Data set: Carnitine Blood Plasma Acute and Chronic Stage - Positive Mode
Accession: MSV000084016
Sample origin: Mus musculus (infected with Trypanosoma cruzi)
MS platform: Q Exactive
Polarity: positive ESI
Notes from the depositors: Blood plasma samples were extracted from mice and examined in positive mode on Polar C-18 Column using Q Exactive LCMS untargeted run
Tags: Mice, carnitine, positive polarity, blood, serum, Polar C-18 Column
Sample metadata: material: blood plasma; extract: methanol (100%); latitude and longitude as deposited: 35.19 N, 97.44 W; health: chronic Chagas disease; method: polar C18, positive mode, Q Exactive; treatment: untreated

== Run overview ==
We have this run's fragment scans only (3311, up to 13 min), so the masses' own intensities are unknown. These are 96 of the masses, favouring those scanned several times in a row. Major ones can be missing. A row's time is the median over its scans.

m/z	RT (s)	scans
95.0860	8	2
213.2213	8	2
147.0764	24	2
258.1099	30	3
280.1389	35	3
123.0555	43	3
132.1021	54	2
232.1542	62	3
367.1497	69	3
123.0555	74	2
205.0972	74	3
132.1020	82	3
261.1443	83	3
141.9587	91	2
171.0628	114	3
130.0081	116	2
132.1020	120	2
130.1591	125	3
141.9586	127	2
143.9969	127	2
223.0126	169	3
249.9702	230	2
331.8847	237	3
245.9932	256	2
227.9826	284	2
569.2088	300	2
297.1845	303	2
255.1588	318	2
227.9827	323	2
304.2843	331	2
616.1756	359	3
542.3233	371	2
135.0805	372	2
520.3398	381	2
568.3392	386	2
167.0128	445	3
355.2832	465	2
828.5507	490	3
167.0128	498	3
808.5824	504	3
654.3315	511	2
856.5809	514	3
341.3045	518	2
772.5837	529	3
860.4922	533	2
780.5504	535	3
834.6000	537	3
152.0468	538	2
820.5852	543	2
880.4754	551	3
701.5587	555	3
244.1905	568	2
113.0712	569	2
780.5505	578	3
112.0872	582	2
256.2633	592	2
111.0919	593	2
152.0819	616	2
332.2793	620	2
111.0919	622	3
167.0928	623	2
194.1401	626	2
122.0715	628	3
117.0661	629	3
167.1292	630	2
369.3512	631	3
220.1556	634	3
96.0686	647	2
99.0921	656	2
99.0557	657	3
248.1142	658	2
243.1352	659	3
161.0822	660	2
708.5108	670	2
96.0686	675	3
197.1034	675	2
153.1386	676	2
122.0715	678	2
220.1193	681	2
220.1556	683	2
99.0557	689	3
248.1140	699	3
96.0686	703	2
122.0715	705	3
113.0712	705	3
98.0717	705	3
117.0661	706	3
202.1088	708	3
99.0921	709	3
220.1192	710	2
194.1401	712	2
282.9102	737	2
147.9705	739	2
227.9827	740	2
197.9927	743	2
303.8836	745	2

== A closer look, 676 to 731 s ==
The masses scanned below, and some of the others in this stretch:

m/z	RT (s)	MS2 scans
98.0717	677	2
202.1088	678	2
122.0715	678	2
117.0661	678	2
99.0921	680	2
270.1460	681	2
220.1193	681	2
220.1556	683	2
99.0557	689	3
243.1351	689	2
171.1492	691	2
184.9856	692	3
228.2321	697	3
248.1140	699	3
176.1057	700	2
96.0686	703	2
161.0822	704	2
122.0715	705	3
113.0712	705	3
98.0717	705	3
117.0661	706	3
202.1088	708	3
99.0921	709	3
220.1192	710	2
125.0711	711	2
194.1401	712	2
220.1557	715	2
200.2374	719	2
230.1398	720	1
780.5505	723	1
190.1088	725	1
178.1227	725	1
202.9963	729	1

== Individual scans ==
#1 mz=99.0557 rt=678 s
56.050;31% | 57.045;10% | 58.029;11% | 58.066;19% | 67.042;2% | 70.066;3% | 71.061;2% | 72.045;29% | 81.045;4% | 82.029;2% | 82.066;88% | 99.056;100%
Likely formula C4H6N2O ([M+H]+, ion C4H7N2O+).

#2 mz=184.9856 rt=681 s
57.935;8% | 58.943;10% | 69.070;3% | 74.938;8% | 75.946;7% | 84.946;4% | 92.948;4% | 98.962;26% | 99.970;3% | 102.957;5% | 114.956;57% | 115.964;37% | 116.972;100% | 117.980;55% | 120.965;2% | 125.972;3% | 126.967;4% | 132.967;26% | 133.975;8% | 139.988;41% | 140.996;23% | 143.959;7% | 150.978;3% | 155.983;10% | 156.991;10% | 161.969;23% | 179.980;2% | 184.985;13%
Likely inorganic or metal-containing ion. Estimated probability 0.80.

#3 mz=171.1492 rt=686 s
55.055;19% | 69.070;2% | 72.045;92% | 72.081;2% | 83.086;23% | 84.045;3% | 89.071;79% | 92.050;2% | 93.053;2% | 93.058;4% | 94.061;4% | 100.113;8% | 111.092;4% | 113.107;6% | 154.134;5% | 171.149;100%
Likely formula C9H18N2O ([M+H]+, ion C9H19N2O+). Estimated probability 0.89.
Fragment ions:
- 55.055 = C4H7+
- 72.045 = C3H6NO+ loss of C6H13N
- 83.086 = C6H11+ loss of C3H8N2O
- 89.071 = C3H9N2O+ loss of C6H10
- 100.113 = C6H14N+ loss of C3H5NO
- 111.092 = C6H11N2+ loss of C3H8O
- 113.107 = C6H13N2+ loss of C3H6O
- 171.149 = C9H19N2O+ precursor
Structure candidates for C9H18N2O [M+H]+, most likely first:
- 3-Cyclohexyl-1,1-dimethylurea, CN(C)C(=O)NC1CCCCC1, p=28%
- something else, p=72%

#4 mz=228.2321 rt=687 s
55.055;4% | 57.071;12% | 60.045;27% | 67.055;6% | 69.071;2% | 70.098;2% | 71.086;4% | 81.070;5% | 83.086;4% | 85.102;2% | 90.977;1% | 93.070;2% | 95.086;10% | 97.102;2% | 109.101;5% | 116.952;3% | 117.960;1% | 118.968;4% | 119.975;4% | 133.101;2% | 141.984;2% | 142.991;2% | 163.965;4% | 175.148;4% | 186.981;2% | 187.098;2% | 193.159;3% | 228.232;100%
Likely formula C14H29NO ([M+H]+, ion C14H30NO+). Estimated probability 0.86.
Fragment ions:
- 55.055 = C4H7+
- 57.071 = C4H9+
- 60.045 = C2H6NO+
- 67.055 = C5H7+
- 69.071 = C5H9+
- 71.086 = C5H11+
- 81.070 = C6H9+
- 83.086 = C6H11+
- 85.102 = C6H13+
- 93.070 = C7H9+
- 95.086 = C7H11+
- 97.102 = C7H13+
- 109.101 = C8H13+
- 228.232 = C14H30NO+ precursor
Structure candidates for C14H29NO [M+H]+, most likely first:
- Tetradecanamide, CCCCCCCCCCCCCC(N)=O, p=15%
- N-dodecylacetamide, CCCCCCCCCCCCNC(C)=O, p=7%
- something else, p=78%

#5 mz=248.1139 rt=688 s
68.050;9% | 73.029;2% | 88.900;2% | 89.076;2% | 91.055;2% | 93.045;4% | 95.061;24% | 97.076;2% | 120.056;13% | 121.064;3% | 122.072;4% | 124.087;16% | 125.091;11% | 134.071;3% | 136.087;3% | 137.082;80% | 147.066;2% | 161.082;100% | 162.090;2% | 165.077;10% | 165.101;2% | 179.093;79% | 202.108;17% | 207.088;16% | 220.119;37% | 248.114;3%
Tentative composition C11H14N5O2+. Estimated probability 0.61.
Fragment ions:
- 68.050 = C4H6N+
- 95.061 = C5H7N2+
- 120.056 = C6H6N3+
- 124.087 = C6H10N3+
- 137.082 = C6H9N4+
- 161.082 = C8H9N4+ loss of C3H5NO2
- 165.077 = C7H9N4O+ loss of C4H5NO
- 179.093 = C8H11N4O+ loss of C3H3NO
- 207.088 = C9H11N4O2+ loss of C2H3N
- 220.119 = C10H14N5O+ loss of CO
- 248.114 = C11H14N5O2+ precursor

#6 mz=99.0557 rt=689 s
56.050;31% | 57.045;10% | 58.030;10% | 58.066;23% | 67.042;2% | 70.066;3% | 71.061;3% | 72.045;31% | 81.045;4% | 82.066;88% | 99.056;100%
Likely formula C4H6N2O ([M+H]+, ion C4H7N2O+).

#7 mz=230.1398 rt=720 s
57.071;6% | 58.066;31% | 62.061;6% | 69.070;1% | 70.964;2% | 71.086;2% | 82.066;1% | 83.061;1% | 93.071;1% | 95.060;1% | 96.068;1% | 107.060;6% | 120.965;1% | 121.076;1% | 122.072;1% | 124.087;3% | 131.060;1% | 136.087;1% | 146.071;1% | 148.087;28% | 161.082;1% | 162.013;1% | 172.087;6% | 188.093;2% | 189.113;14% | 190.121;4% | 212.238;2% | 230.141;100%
Ion formula C12H16N5+; adduct and structure open. This scan alone may not settle the call. Estimated probability 0.97.
Fragment ions:
- 57.071 = C4H9+
- 58.066 = C3H8N+
- 69.070 = C5H9+
- 71.086 = C5H11+
- 82.066 = C5H8N+
- 83.061 = C4H7N2+
- 107.060 = C6H7N2+
- 124.087 = C6H10N3+
- 148.087 = C8H10N3+ loss of C4H6N2
- 172.087 = C10H10N3+ loss of C2H6N2
- 188.093 = C9H10N5+ loss of C3H6
- 189.113 = C10H13N4+ loss of C2H3N
- 190.121 = C10H14N4+•
- 230.141 = C12H16N5+ precursor

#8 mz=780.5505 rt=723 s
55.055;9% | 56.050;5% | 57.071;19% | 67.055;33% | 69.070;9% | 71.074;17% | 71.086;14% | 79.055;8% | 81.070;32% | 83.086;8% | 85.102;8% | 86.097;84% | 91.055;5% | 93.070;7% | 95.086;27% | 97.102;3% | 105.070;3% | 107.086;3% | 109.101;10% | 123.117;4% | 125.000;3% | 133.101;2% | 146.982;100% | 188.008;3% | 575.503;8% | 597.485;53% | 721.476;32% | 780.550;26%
Likely formula C42H80NO8P ([M+Na]+, ion C42H80NNaO8P+). Estimated probability 0.90. Class: Glycerophospholipids.
Fragment ions:
- 55.055 = C4H7+
- 56.050 = C3H6N+
- 57.071 = C4H9+
- 67.055 = C5H7+
- 69.070 = C5H9+
- 71.086 = C5H11+
- 79.055 = C6H7+
- 81.070 = C6H9+
- 83.086 = C6H11+
- 85.102 = C6H13+
- 86.097 = C5H12N+
- 91.055 = C7H7+
- 93.070 = C7H9+
- 95.086 = C7H11+
- 109.101 = C8H13+
- 146.982 = C2H5NaO4P+
- 780.550 = C42H80NNaO8P+ precursor

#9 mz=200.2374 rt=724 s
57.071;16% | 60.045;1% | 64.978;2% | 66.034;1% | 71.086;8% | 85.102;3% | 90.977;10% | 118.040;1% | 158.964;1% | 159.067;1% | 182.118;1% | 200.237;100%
Ion formula C13H30N+; adduct and structure open. Estimated probability 1.00. Class: Organonitrogen compounds.
Fragment ions:
- 57.071 = C4H9+
- 71.086 = C5H11+
- 85.102 = C6H13+
- 200.237 = C13H30N+ precursor

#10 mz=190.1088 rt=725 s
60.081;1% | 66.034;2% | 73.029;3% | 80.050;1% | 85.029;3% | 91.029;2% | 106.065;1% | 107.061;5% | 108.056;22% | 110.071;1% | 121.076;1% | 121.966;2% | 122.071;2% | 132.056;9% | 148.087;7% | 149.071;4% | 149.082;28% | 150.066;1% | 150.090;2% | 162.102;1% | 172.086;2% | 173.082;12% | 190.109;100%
Ion formula C9H12N5+; adduct and structure open. Estimated probability 1.00.
Fragment ions:
- 66.034 = C4H4N+
- 91.029 = C5H3N2+ loss of C4H9N3
- 106.065 = C7H8N+ loss of C2H4N4
- 107.061 = C6H7N2+ loss of C3H5N3
- 108.056 = C5H6N3+ loss of C4H6N2
- 122.071 = C6H8N3+ loss of C3H4N2
- 132.056 = C7H6N3+ loss of C2H6N2
- 148.087 = C8H10N3+ loss of CH2N2
- 149.071 = C6H7N5+•
- 149.082 = C7H9N4+ loss of C2H3N
- 173.082 = C9H9N4+ loss of NH3
- 190.109 = C9H12N5+ precursor

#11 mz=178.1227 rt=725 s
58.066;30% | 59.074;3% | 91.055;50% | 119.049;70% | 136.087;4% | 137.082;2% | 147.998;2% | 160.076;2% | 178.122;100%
Ion formula C11H16NO+; adduct and structure open. Estimated probability 1.00.
Fragment ions:
- 58.066 = C3H8N+
- 91.055 = C7H7+ loss of C4H9NO
- 119.049 = C8H7O+ loss of C3H9N
- 178.122 = C11H16NO+ precursor
Structure candidates for C11H16NO [M]+, most likely first:
- trimethyl(phenacyl)azanium, C[N+](C)(C)CC(=O)c1ccccc1, p=27%
- (4-formylphenyl)methyl-trimethylazanium, C[N+](C)(C)Cc1ccc(C=O)cc1, p=7%
- trimethyl-(2-oxo-1-phenylethyl)azanium, C[N+](C)(C)C(C=O)c1ccccc1, p=4%
- something else, p=62%

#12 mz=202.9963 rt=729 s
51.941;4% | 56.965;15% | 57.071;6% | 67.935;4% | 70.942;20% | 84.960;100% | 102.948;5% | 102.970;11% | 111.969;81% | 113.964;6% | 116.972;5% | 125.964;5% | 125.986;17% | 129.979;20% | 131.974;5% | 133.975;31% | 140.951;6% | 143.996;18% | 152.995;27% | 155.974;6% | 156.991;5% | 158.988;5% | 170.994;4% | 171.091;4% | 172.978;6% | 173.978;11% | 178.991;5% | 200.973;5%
Likely inorganic or metal-containing ion. Estimated probability 0.65.

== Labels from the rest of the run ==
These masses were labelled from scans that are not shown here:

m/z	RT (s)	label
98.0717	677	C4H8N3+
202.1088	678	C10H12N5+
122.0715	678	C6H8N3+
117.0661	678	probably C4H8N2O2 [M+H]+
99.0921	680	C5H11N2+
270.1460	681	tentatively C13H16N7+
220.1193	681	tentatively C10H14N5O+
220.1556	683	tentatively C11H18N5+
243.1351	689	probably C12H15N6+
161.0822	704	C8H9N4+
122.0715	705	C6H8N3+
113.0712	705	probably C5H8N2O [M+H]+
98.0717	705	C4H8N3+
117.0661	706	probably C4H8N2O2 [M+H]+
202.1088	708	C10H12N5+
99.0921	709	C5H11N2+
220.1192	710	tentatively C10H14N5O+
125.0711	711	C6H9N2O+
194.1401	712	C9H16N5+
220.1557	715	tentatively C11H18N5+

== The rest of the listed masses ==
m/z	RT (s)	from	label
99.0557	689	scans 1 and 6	probably C4H6N2O [M+H]+
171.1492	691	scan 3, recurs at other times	probably C9H18N2O [M+H]+ (perhaps background, or a peak's tail)
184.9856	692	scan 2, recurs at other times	probably an inorganic or metal-containing ion (perhaps background, or a peak's tail)
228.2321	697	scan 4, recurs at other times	probably C14H29NO [M+H]+ (perhaps background, or a peak's tail)
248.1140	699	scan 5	tentatively C11H14N5O2+
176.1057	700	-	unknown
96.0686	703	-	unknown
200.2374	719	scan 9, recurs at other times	C13H30N+ (perhaps background, or a peak's tail)
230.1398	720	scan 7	probably C12H16N5+
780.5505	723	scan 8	probably C42H80NO8P [M+Na]+
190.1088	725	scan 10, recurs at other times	C9H12N5+ (perhaps background, or a peak's tail)
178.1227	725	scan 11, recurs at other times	C11H16NO+ (perhaps background, or a peak's tail)
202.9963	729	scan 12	probably an inorganic or metal-containing ion